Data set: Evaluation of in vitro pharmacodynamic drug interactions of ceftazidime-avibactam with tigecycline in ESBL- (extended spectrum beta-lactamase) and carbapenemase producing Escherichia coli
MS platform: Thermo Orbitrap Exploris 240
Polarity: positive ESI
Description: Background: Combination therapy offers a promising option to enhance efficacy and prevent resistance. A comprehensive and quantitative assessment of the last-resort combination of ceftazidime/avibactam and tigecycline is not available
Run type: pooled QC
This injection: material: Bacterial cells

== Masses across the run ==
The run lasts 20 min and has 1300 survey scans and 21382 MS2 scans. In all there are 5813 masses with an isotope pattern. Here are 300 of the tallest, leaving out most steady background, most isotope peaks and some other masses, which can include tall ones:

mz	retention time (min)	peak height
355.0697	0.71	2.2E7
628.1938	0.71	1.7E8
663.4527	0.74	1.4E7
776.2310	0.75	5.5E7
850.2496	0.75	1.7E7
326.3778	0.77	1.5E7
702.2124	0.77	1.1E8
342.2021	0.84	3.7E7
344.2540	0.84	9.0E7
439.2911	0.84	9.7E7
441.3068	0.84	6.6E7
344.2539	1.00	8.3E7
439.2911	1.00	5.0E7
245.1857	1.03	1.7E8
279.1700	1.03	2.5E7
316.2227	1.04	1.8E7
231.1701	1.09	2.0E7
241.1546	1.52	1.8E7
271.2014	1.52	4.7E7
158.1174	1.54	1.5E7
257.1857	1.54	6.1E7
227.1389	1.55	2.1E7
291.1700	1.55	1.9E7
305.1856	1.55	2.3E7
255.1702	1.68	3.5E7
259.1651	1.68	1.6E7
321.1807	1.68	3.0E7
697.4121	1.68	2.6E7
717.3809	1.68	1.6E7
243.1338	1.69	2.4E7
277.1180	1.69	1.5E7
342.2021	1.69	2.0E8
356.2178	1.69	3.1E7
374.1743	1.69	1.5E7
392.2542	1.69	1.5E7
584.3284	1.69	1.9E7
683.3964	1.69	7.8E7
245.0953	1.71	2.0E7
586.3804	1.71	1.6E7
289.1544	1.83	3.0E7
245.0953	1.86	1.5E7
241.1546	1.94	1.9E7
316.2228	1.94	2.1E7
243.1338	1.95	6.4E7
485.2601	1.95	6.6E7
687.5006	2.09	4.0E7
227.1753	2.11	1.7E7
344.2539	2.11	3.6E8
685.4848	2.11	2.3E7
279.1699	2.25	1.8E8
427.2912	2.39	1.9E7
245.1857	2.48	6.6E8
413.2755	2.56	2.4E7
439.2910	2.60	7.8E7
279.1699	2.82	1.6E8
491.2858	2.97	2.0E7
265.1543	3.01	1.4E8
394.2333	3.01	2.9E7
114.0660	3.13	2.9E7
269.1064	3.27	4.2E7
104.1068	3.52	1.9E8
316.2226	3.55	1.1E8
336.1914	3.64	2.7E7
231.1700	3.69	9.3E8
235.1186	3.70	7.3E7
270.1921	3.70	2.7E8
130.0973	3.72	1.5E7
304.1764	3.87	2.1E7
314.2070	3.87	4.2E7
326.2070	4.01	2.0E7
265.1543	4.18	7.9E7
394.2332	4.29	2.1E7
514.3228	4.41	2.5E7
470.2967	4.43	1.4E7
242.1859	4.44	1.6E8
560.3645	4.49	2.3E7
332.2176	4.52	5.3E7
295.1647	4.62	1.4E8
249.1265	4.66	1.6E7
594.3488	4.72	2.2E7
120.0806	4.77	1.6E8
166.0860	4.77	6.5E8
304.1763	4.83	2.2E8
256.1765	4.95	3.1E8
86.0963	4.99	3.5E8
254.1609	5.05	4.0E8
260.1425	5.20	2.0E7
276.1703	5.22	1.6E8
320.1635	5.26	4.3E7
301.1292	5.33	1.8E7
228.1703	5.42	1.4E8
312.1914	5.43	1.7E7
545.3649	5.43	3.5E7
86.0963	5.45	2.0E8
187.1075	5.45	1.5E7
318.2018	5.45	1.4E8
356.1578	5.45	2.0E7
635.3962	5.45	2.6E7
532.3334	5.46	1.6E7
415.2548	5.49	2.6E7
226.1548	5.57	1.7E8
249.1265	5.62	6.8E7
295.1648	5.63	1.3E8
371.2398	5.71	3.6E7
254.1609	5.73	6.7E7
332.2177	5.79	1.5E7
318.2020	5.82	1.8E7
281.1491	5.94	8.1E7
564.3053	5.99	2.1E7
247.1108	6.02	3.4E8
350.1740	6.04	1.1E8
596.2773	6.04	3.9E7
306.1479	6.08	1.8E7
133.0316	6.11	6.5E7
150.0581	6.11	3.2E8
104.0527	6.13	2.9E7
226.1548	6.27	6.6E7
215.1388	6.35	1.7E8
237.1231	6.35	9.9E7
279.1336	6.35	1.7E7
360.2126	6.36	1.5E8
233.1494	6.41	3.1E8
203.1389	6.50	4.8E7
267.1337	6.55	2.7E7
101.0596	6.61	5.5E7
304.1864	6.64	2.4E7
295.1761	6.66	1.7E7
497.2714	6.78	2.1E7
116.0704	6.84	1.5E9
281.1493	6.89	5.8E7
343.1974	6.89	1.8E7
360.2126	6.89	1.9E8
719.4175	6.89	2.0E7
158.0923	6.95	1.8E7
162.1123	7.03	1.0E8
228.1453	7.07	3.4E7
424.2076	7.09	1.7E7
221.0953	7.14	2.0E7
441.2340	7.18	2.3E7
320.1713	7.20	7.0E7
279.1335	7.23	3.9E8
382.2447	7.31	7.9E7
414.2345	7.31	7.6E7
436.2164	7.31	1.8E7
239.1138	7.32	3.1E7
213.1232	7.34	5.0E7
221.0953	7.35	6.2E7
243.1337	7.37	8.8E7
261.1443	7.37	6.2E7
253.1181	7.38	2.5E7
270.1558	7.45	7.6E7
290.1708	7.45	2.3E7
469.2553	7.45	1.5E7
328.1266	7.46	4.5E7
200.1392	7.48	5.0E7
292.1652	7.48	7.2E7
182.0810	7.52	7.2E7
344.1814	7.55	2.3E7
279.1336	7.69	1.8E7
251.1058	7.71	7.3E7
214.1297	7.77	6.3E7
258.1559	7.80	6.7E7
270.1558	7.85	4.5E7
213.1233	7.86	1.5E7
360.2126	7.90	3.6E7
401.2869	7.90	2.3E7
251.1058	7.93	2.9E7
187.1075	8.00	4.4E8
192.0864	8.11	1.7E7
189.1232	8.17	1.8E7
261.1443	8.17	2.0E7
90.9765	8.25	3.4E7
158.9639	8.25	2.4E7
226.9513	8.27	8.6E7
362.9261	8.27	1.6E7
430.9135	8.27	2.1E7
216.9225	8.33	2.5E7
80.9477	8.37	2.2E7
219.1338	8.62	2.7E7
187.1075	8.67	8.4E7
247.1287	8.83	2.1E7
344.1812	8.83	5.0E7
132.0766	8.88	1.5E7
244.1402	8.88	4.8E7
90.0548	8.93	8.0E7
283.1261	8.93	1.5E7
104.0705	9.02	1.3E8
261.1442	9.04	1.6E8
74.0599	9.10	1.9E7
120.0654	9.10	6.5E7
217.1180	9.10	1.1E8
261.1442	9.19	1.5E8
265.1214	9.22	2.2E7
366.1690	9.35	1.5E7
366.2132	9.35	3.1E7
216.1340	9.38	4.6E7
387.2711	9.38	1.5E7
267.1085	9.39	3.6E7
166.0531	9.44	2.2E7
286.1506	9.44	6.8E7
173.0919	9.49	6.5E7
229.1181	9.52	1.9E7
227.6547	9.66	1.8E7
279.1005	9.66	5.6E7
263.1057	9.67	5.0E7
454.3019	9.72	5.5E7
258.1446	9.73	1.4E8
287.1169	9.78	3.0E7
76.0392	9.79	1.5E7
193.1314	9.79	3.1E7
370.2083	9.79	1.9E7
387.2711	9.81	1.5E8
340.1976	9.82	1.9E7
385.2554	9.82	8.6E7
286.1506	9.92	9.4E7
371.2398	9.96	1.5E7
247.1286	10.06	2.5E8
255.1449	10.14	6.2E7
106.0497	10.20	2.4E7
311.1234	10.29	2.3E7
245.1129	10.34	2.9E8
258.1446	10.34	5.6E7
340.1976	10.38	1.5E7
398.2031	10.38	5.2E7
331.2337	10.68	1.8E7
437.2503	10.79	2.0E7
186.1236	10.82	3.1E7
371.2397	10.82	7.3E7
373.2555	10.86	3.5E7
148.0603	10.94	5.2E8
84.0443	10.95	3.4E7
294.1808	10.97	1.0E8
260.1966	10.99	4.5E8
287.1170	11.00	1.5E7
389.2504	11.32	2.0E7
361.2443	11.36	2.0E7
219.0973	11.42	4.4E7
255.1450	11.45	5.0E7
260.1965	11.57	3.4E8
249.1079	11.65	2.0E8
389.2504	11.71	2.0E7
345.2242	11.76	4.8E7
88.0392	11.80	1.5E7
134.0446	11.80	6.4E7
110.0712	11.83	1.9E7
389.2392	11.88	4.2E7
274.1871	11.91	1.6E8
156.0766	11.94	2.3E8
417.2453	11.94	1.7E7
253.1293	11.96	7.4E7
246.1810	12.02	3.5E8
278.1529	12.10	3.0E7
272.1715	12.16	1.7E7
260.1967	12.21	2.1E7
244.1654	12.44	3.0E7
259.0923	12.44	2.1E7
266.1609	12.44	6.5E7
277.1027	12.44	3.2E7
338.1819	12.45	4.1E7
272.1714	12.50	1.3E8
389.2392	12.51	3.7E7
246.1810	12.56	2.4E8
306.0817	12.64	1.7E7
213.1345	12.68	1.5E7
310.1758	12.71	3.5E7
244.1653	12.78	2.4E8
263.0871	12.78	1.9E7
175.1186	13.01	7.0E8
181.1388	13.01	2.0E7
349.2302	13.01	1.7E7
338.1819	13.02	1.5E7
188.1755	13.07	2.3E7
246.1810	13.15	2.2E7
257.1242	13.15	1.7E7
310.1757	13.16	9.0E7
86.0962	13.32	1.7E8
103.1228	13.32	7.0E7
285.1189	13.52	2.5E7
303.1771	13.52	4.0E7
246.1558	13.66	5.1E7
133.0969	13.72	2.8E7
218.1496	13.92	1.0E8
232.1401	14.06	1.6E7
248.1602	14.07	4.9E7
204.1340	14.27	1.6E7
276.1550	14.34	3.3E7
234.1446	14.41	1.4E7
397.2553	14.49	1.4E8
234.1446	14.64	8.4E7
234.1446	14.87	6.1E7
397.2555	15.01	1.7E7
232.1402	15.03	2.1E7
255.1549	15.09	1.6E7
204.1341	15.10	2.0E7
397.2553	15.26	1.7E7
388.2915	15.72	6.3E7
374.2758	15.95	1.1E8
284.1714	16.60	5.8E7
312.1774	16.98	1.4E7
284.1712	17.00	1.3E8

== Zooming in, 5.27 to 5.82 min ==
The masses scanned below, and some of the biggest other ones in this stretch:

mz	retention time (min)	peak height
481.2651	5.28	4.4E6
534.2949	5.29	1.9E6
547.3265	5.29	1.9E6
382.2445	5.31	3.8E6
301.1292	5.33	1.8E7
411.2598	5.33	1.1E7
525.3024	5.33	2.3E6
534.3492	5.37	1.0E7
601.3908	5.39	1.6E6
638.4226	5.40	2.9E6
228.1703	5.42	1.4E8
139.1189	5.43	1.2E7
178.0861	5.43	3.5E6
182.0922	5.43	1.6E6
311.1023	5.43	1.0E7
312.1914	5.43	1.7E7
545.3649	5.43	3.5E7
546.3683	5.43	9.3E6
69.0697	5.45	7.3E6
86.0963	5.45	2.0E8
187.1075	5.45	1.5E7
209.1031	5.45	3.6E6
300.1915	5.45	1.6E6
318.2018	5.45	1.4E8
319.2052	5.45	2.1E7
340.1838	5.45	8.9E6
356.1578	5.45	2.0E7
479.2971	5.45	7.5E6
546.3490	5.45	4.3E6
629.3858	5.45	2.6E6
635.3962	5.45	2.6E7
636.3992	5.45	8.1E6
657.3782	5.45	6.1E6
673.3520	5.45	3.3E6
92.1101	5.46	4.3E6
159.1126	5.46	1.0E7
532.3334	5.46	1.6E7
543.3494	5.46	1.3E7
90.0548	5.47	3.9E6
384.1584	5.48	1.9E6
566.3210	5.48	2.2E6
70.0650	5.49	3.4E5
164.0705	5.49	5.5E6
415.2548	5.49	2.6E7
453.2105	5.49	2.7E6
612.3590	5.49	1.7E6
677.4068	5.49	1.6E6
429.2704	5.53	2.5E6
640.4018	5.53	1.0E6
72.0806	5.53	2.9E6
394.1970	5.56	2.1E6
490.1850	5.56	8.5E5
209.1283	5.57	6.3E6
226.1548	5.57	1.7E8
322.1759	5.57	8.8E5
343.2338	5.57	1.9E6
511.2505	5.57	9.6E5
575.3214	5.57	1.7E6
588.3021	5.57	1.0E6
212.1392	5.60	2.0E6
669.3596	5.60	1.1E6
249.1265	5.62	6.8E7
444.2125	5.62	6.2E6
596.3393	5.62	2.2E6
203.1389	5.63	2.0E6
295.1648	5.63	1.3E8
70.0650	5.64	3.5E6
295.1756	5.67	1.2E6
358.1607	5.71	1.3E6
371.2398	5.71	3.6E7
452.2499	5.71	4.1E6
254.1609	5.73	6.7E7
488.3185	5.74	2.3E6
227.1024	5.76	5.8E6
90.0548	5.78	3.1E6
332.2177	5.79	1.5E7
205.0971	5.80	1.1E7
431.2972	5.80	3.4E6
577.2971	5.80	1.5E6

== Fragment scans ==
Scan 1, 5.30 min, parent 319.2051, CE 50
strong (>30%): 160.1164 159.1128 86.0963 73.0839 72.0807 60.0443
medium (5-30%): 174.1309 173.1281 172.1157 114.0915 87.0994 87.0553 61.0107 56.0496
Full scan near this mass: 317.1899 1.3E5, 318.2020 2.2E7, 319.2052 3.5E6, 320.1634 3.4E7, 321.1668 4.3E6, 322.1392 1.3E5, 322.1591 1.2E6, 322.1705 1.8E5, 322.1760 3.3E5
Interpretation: C14H28N3O5+; most likely C14H27N3O5 as [M+H]+. No structure assigned. The selected precursor is its M+1 isotope peak. Confidence 0.90.

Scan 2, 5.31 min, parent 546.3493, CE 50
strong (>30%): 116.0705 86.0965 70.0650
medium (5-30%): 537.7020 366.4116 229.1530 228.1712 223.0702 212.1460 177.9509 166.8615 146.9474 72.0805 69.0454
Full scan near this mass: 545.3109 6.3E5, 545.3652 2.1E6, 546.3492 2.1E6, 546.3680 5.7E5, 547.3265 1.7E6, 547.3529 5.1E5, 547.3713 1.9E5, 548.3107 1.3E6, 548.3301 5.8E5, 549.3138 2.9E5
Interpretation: Low-mass fragments fit 116.0705 C5H10NO2+, 86.0965 C5H12N+, 72.0805 C4H10N+, 70.0650 C4H8N+. Possible markers: 86.0965 (leucine or isoleucine immonium), 70.0650 (proline immonium). Formula: undetermined. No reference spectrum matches.

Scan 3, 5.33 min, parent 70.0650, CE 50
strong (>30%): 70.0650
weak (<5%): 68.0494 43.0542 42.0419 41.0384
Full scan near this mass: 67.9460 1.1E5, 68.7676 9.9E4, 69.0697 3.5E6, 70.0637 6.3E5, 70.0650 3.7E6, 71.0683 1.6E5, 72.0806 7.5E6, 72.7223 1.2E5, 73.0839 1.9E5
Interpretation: The ion is C4H8N+. May be an in-source fragment. Confidence 0.99.
Peaks:
  41.0384: C3H5+ (CH3N lost)
  43.0542: C3H7+ (HCN lost)
  70.0650: C4H8N+ precursor

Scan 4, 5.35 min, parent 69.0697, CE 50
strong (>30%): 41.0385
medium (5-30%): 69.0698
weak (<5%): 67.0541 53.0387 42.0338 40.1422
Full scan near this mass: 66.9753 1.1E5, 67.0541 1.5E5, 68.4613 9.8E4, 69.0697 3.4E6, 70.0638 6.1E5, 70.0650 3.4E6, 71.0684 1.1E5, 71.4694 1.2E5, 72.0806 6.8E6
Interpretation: The ion is C5H9+. Confidence 0.92.
Peaks:
  41.0385: C3H5+ (C2H4 lost)
  69.0698: C5H9+ precursor
Candidates for C5H10O [M+H-H2O]+, with the chance of each:
  2-methyl-3-buten-2-ol, C=CC(C)(C)O, p=0.16
  1-methylcyclobutan-1-ol, CC1(O)CCC1, p=0.03
  not listed, p=0.81

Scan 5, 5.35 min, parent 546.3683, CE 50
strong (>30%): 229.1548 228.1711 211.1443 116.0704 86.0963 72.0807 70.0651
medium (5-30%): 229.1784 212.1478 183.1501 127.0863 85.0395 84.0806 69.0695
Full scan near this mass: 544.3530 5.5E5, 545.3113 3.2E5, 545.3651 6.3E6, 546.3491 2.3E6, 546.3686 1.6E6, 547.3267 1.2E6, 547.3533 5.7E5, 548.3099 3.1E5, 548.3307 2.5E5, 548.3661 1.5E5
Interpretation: Low-mass fragments fit 127.0863 C6H11N2O+, 116.0704 C5H10NO2+, 86.0963 C5H12N+, 85.0395 C3H5N2O+, 84.0806 C5H10N+, 72.0807 C4H10N+, 70.0651 C4H8N+, 69.0695 C5H9+. Possible markers: 86.0963 (leucine or isoleucine immonium), 84.0806 (lysine or pipecolate immonium), 70.0651 (proline immonium). Candidate ion formulas, none certain: C34H48N3O3+, score 0.41. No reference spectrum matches. The spectrum may be mixed.

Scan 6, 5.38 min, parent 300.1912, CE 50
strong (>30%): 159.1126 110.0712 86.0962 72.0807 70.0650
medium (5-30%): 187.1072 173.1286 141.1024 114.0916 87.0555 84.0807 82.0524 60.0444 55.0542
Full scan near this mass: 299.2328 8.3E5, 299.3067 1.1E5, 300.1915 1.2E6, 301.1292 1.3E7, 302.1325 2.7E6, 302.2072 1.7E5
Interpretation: Tentative composition C14H26N3O4+. Confidence 0.79.
Peaks:
  55.0542: C4H7+
  60.0444: C2H6NO+
  70.0650: C4H8N+
  72.0807: C4H10N+
  84.0807: C5H10N+
  86.0962: C5H12N+
  87.0555: C3H7N2O+
  110.0712: C5H8N3+
  114.0916: C6H12NO+
  141.1024: C7H13N2O+
  159.1126: C7H15N2O2+
  173.1286: C8H17N2O2+
  187.1072: C8H15N2O3+

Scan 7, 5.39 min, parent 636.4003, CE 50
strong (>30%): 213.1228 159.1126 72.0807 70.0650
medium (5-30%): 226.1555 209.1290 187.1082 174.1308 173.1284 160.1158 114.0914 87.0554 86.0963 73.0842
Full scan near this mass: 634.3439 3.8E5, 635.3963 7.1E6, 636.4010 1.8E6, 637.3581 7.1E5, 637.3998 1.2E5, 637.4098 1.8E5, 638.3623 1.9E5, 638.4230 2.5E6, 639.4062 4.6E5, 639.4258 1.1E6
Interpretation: Low-mass fragments fit 173.1284 C8H17N2O2+, 159.1126 C7H15N2O2+, 114.0914 C6H12NO+, 87.0554 C3H7N2O+, 86.0963 C5H12N+, 72.0807 C4H10N+, 70.0650 C4H8N+. Possible markers: 86.0963 (leucine or isoleucine immonium), 70.0650 (proline immonium). Candidate ion formulas, none certain: C37H54N3O6+, score 0.21. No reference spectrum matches.

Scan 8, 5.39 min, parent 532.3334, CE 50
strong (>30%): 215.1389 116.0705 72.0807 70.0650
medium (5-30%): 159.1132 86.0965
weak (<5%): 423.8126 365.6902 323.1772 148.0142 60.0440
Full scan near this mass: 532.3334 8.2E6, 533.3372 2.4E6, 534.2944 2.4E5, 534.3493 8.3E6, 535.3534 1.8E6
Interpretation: Low-mass fragments fit 116.0705 C5H10NO2+, 86.0965 C5H12N+, 72.0807 C4H10N+, 70.0650 C4H8N+. Possible markers: 70.0650 (proline immonium). Formula: undetermined. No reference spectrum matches.

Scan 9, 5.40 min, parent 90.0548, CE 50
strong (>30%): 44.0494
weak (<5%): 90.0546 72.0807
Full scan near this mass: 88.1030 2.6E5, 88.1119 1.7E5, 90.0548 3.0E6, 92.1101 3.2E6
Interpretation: The ion is C3H8NO2+. Confidence 1.00. Likely class: Carboxylic acids and derivatives. May be an in-source fragment.
Peaks:
  44.0494: C2H6N+ (CH2O2 lost)
  90.0546: C3H8NO2+ precursor

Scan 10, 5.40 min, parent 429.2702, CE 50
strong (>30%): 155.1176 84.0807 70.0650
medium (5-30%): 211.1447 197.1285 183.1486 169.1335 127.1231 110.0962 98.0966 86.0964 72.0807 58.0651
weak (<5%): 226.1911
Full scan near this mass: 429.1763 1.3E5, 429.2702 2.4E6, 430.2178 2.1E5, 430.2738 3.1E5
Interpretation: C20H37N4O6+; most likely C20H36N4O6 as [M+H]+. No structure assigned. A better scan would help confirm this. Confidence 0.89.
Peaks:
  58.0651: C3H8N+
  70.0650: C4H8N+
  72.0807: C4H10N+
  84.0807: C5H10N+
  86.0964: C5H12N+
  98.0966: C6H12N+
  110.0962: C7H12N+
  127.1231: C7H15N2+
  155.1176: C8H15N2O+
  169.1335: C9H17N2O+
  183.1486: C10H19N2O+
  197.1285: C10H17N2O2+
  211.1447: C11H19N2O2+
  226.1911: C12H24N3O+

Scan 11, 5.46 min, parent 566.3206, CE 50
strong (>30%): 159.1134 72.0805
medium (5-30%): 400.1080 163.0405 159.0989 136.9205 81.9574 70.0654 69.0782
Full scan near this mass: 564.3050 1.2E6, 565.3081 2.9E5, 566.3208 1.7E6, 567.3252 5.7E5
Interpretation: Low-mass fragments fit 72.0805 C4H10N+, 70.0654 C4H8N+. Possible markers: 70.0654 (proline immonium). Formula: undetermined. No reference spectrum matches.

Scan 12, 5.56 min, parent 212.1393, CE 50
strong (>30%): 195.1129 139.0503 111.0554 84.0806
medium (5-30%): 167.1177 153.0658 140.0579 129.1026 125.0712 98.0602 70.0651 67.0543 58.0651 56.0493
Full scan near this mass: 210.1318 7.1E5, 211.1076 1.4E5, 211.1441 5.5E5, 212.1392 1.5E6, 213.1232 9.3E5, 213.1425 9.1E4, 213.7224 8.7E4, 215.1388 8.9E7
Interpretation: C10H18N3O2+; most likely C10H17N3O2 as [M+H]+. No structure assigned. Confidence 0.81.
Peaks:
  56.0493: C3H6N+
  58.0651: C3H8N+
  67.0543: C5H7+
  70.0651: C4H8N+
  84.0806: C5H10N+
  98.0602: C5H8NO+
  111.0554: C5H7N2O+
  125.0712: C6H9N2O+ (C4H9NO lost)
  129.1026: C6H13N2O+ (C4H5NO lost)
  139.0503: C6H7N2O2+ (C4H11N lost)
  140.0579: C6H8N2O2+•
  153.0658: C7H9N2O2+ (C3H9N lost)
  167.1177: C9H15N2O+ (CH3NO lost)
  195.1129: C10H15N2O2+ (NH3 lost)

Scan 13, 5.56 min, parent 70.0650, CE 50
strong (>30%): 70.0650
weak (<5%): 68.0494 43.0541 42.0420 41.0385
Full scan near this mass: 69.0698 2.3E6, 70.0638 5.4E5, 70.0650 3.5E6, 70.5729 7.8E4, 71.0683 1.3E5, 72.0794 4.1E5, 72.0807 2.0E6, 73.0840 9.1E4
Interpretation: The ion is C4H8N+. May be an in-source fragment. Confidence 0.99.
Peaks:
  41.0385: C3H5+ (CH3N lost)
  43.0541: C3H7+ (HCN lost)
  70.0650: C4H8N+ precursor

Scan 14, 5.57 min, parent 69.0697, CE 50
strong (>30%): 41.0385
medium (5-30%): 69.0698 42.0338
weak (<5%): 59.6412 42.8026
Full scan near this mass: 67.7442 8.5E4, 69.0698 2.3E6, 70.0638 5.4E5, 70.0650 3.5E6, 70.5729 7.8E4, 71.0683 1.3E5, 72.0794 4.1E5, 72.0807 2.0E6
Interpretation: Tentative composition C5H9+. Confidence 0.88.
Peaks:
  41.0385: C3H5+ (C2H4 lost)
  69.0698: C5H9+ precursor
Candidates for C5H10O [M+H-H2O]+, with the chance of each:
  2-methyl-3-buten-2-ol, C=CC(C)(C)O, p=0.11
  PRENOL, CC(C)=CCO, p=0.04
  not listed, p=0.85

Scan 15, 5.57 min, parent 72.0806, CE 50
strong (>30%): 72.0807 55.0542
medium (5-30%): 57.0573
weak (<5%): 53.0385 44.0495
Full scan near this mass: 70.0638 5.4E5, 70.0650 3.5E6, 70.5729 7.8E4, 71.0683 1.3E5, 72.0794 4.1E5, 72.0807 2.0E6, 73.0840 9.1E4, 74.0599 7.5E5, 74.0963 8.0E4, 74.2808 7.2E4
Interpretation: The ion is C4H10N+. May be an in-source fragment. Confidence 1.00.
Peaks:
  55.0542: C4H7+ (NH3 lost)
  72.0807: C4H10N+ precursor

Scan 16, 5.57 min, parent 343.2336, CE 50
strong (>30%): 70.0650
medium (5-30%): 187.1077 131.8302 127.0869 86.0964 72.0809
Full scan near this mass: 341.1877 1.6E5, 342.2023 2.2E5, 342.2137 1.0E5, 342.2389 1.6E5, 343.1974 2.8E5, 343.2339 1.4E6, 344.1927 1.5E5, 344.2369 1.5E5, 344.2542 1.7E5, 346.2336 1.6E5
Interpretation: C16H31N4O4+; most likely C16H30N4O4 as [M+H]+. No structure assigned. Confidence 0.76.
Peaks:
  70.0650: C4H8N+
  72.0809: C4H10N+
  86.0964: C5H12N+
  127.0869: C6H11N2O+
  187.1077: C8H15N2O3+

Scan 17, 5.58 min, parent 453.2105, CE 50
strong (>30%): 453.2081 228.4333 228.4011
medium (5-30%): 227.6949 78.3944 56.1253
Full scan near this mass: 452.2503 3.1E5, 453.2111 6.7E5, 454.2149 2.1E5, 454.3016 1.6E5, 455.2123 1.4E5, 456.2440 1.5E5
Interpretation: The ion is C19H34KN4O6+. This ion alone may not settle the call. Much of the strong signal is not assigned to this ion.

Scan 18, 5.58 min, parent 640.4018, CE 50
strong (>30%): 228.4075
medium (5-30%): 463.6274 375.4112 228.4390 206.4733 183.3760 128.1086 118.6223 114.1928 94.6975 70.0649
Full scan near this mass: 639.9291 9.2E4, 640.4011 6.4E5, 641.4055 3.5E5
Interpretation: The ion is C30H54N7O8+. This ion alone may not settle the call. Much of the strong signal is not assigned to this ion.

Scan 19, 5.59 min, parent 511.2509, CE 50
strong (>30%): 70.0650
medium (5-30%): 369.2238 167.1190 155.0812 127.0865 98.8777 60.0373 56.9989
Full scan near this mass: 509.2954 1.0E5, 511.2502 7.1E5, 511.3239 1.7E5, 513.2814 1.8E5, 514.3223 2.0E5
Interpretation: C22H35N6O8+; most likely C22H34N6O8 as [M+H]+. No structure assigned. Confidence 0.93. Likely class: Polypeptides. A better scan would help confirm this.
Peaks:
  70.0650: C4H8N+
  127.0865: C6H11N2O+
  155.0812: C7H11N2O2+
Candidates for C22H34N6O8 [M+H]+, with the chance of each:
  CC(NC(=O)C1CCCN1C(=O)CNC(=O)C1CC(O)CN1C(=O)C1CCCN1C(=O)CN)C(=O)O, p=0.48
  not listed, p=0.52

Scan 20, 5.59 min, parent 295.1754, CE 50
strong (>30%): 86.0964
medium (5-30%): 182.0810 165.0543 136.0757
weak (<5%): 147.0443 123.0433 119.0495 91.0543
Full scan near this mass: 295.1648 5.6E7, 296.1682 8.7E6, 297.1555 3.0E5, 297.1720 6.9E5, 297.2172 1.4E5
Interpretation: Low-mass fragments fit 136.0757 C8H10NO+, 86.0964 C5H12N+. Possible markers: 86.0964 (leucine or isoleucine immonium). Candidate ion formulas, none certain: C14H23N4O3+, score 0.16. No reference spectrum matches. The spectrum may be mixed.

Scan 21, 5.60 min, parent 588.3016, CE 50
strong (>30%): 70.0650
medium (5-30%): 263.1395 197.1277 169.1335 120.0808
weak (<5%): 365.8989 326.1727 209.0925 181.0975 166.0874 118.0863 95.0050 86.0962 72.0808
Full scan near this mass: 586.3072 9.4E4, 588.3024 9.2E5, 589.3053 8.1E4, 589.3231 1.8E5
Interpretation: [M+H]+ of C29H41N5O8; a weak lead is CC(C)C(NC(=O)C1CCCN1)C(=O)NC(CCC(=O)O)C(=O)N1CCCC1C(=O)NC(Cc1ccccc1)C(=O)O or something close to it. Confidence 0.52.
Peaks:
  70.0650: C4H8N+
  120.0808: C8H10N+
  169.1335: C9H17N2O+
  197.1277: C10H17N2O2+
  209.0925: C10H13N2O3+
  263.1395: C14H19N2O3+
Candidates for C29H41N5O8 [M+H]+, with the chance of each:
  CC(C)C(NC(=O)C1CCCN1)C(=O)NC(CCC(=O)O)C(=O)N1CCCC1C(=O)NC(Cc1ccccc1)C(=O)O, p=0.39
  CC(C)C(N)C(=O)N1CCCC1C(=O)NC(CCC(=O)O)C(=O)N1CCCC1C(=O)NC(Cc1ccccc1)C(=O)O (in silico), p=0.06
  not listed, p=0.55

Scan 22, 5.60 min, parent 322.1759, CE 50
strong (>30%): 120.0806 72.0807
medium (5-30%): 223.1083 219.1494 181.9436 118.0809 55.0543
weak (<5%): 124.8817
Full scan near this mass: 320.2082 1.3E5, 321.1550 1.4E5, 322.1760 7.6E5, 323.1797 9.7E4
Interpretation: [M+H]+ of C16H23N3O4; probably Val-Phe-Gly, CC(C)C(N)C(=O)NC(Cc1ccccc1)C(=O)NCC(=O)O or a near isomer. Confidence 0.73. Likely class: Polypeptides.
Peaks:
  55.0543: C4H7+
  72.0807: C4H10N+
  120.0806: C8H10N+
  219.1494: C13H19N2O+
  223.1083: C11H15N2O3+ (C5H9NO lost)

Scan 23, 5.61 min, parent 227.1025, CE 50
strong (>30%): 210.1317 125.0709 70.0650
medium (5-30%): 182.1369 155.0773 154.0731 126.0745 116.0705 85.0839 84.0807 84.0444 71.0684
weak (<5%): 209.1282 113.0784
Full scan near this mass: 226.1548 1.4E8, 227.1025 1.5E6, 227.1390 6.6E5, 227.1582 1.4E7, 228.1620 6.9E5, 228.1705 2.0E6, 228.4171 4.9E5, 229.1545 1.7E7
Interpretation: The ion is C10H15N2O4+. A better scan would help confirm this. Much of the strong signal is not assigned to this ion. The spectrum may be mixed.

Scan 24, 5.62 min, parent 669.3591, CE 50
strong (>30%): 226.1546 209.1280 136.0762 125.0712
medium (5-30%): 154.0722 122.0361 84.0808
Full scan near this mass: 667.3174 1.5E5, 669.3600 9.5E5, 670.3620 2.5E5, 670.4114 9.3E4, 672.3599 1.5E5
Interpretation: Low-mass fragments fit 125.0712 C6H9N2O+, 84.0808 C5H10N+. Possible markers: 84.0808 (lysine or pipecolate immonium). Formula: undetermined. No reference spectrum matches.

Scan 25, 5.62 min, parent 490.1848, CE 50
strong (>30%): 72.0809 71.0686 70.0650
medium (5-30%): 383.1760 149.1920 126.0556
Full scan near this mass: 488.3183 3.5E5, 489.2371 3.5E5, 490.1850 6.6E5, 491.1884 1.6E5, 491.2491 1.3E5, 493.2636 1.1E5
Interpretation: Low-mass fragments fit 72.0809 C4H10N+, 70.0650 C4H8N+. Possible markers: 70.0650 (proline immonium). Formula: undetermined. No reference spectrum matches.

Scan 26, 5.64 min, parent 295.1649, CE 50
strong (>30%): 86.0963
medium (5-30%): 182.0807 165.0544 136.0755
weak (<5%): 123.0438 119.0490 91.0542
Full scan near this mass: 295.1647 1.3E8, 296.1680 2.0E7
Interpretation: [M+H]+ of C15H22N2O4; a weak lead is H-Leu-Tyr-OH, CC(C)CC(N)C(=O)NC(Cc1ccc(O)cc1)C(=O)O or something close to it. Confidence 0.65.
Peaks:
  86.0963: C5H12N+
  136.0755: C8H10NO+
  165.0544: C9H9O3+
  182.0807: C9H12NO3+

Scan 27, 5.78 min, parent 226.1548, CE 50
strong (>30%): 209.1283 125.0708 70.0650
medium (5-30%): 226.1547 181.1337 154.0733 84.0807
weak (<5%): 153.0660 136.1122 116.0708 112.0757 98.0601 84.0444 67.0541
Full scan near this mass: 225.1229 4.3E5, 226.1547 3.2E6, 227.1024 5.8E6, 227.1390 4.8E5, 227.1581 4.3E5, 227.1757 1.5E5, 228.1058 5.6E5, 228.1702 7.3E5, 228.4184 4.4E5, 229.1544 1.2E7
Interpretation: C11H20N3O2+; most likely C11H19N3O2 as [M+H]+. No structure assigned. Confidence 0.83.
Peaks:
  70.0650: C4H8N+
  84.0807: C5H10N+
  112.0757: C6H10NO+
  125.0708: C6H9N2O+
  154.0733: C7H10N2O2+•
  181.1337: C10H17N2O+ (CH3NO lost)
  209.1283: C11H17N2O2+ (NH3 lost)
  226.1547: C11H20N3O2+ precursor

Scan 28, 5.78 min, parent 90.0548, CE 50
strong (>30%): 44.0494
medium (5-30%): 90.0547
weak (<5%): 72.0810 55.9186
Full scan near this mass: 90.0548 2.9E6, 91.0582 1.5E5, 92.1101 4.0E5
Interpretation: The ion is C3H8NO2+. May be an in-source fragment. Confidence 1.00.
Peaks:
  44.0494: C2H6N+ (CH2O2 lost)
  90.0547: C3H8NO2+ precursor

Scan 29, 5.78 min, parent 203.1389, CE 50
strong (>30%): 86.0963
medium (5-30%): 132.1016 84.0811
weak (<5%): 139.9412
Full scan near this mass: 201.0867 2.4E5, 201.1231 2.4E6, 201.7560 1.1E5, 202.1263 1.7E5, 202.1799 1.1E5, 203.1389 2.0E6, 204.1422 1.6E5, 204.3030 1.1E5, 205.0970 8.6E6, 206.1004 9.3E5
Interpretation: C9H19N2O3+; most likely C9H18N2O3 as [M+H]+. No structure assigned. Confidence 0.98.
Peaks:
  84.0811: C5H10N+
  86.0963: C5H12N+
  132.1016: C6H14NO2+ (C3H5NO lost)
Candidates for C9H18N2O3 [M+H]+, with the chance of each:
  Ala-Leu, CC(C)CC(NC(=O)C(C)N)C(=O)O, p=0.27
  Ala-Ile, CCC(C)C(NC(=O)C(C)N)C(=O)O, p=0.10
  not listed, p=0.63

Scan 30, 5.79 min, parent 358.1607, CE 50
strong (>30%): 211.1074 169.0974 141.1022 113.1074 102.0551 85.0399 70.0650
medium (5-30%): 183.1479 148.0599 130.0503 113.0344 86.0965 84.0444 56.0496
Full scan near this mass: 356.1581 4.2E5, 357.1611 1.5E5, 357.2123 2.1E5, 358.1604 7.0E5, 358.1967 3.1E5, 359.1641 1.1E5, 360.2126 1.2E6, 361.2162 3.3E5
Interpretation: Tentative composition C15H24N3O7+. Confidence 0.73.
Peaks:
  56.0496: C3H6N+
  70.0650: C4H8N+
  84.0444: C4H6NO+
  85.0399: C3H5N2O+
  86.0965: C5H12N+
  102.0551: C4H8NO2+
  113.0344: C4H5N2O2+
  113.1074: C6H13N2+
  130.0503: C5H8NO3+
  141.1022: C7H13N2O+
  148.0599: C5H10NO4+
  169.0974: C8H13N2O2+
  211.1074: C10H15N2O3+

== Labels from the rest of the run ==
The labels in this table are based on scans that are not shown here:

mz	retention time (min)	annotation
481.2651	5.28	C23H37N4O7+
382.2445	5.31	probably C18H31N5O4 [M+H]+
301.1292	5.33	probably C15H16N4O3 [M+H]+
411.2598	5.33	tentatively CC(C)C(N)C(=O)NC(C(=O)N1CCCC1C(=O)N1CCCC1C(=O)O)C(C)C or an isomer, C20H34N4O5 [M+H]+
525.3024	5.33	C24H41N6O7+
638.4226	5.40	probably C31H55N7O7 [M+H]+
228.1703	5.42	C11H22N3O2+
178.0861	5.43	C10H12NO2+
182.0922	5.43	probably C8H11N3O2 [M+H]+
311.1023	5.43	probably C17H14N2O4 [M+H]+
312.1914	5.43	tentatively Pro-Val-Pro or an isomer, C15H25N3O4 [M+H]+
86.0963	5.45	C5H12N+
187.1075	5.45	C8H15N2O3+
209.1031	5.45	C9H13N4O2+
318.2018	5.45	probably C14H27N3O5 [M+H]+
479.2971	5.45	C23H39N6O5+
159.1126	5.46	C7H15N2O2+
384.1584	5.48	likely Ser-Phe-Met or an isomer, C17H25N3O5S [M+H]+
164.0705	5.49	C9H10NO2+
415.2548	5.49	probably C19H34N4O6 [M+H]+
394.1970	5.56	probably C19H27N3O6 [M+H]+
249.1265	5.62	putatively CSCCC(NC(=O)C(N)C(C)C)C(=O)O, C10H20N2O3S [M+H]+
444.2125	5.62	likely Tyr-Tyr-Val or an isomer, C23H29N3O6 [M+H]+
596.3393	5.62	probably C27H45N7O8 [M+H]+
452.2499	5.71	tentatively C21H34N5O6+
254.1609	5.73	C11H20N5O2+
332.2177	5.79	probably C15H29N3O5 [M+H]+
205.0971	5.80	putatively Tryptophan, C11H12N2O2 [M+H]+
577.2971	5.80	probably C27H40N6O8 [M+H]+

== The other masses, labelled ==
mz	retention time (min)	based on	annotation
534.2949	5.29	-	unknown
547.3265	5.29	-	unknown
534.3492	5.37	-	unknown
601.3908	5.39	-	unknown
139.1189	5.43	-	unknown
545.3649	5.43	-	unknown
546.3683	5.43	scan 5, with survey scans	probably an isotope peak of 545.3649
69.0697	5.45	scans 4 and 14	C5H9+
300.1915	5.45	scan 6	tentatively C14H26N3O4+
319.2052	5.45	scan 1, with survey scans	probably an isotope peak of 318.2018
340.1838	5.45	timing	probably [M+Na]+ of the molecule that gives 318.2018 (C14H27N3O5)
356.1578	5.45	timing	probably [M+K]+ of the molecule that gives 318.2018 (C14H27N3O5)
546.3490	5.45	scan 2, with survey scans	probably an isotope peak of 543.3494
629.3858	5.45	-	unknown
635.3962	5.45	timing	probably [2M+H]+ of the molecule that gives 318.2018 (C14H27N3O5)
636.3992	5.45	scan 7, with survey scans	probably an isotope peak of 635.3962
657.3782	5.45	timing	probably [2M+Na]+ of the molecule that gives 318.2018 (C14H27N3O5)
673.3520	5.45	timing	probably [2M+K]+ of the molecule that gives 318.2018 (C14H27N3O5)
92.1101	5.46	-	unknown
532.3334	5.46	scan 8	unknown
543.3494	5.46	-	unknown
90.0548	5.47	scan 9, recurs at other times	C3H8NO2+ (perhaps background, or a peak's tail)
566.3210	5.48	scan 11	unknown
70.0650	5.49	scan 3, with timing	C4H8N+, probably an in-source fragment of the molecule that gives 429.2704 (C20H36N4O6)
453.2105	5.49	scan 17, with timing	probably [M+K]+ of the molecule that gives 415.2548 (C19H34N4O6)
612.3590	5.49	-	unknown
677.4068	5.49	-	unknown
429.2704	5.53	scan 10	probably C20H36N4O6 [M+H]+
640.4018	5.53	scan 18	probably C30H54N7O8+ (the spectrum may be mixed)
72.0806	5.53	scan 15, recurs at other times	C4H10N+ (perhaps background, or a peak's tail)
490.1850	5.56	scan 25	unknown
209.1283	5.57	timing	probably [M+H-NH3]+ of the molecule that gives 226.1548 (C11H19N3O2)
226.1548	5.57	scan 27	probably C11H19N3O2 [M+H]+
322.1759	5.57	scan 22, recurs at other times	likely Val-Phe-Gly or an isomer, C16H23N3O4 [M+H]+ (perhaps background, or a peak's tail)
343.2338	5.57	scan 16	probably C16H30N4O4 [M+H]+
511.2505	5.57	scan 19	probably C22H34N6O8 [M+H]+
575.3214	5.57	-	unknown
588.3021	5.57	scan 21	tentatively CC(C)C(NC(=O)C1CCCN1)C(=O)NC(CCC(=O)O)C(=O)N1CCCC1C(=O)NC(Cc1ccccc1)C(=O)O or an isomer, C29H41N5O8 [M+H]+
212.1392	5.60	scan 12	probably C10H17N3O2 [M+H]+
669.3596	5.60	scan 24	unknown
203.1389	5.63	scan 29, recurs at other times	probably C9H18N2O3 [M+H]+ (perhaps background, or a peak's tail)
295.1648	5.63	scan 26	tentatively H-Leu-Tyr-OH or an isomer, C15H22N2O4 [M+H]+
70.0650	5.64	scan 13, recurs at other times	C4H8N+ (perhaps background, or a peak's tail)
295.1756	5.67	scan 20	unknown
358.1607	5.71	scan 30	tentatively C15H24N3O7+
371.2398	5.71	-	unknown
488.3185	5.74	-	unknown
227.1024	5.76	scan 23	probably C10H15N2O4+ (the spectrum may be mixed)
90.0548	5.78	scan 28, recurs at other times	C3H8NO2+ (perhaps background, or a peak's tail)
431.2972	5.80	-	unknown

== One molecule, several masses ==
- At 5.45 min, 6 masses probably come from one molecule, C14H27N3O5: 318.2018 [M+H]+, 340.1838 [M+Na]+, 356.1578 [M+K]+, 635.3962 [2M+H]+, 657.3782 [2M+Na]+ and 673.3520 [2M+K]+.
- At 5.49 min, 2 masses probably come from one molecule, C19H34N4O6: 415.2548 [M+H]+ and 453.2105 [M+K]+.
- At 5.53 min, 2 masses probably come from one molecule, C20H36N4O6: 429.2704 [M+H]+ and 70.0650 fragment.
- At 5.57 min, 2 masses probably come from one molecule, C11H19N3O2: 226.1548 [M+H]+ and 209.1283 [M+H-NH3]+.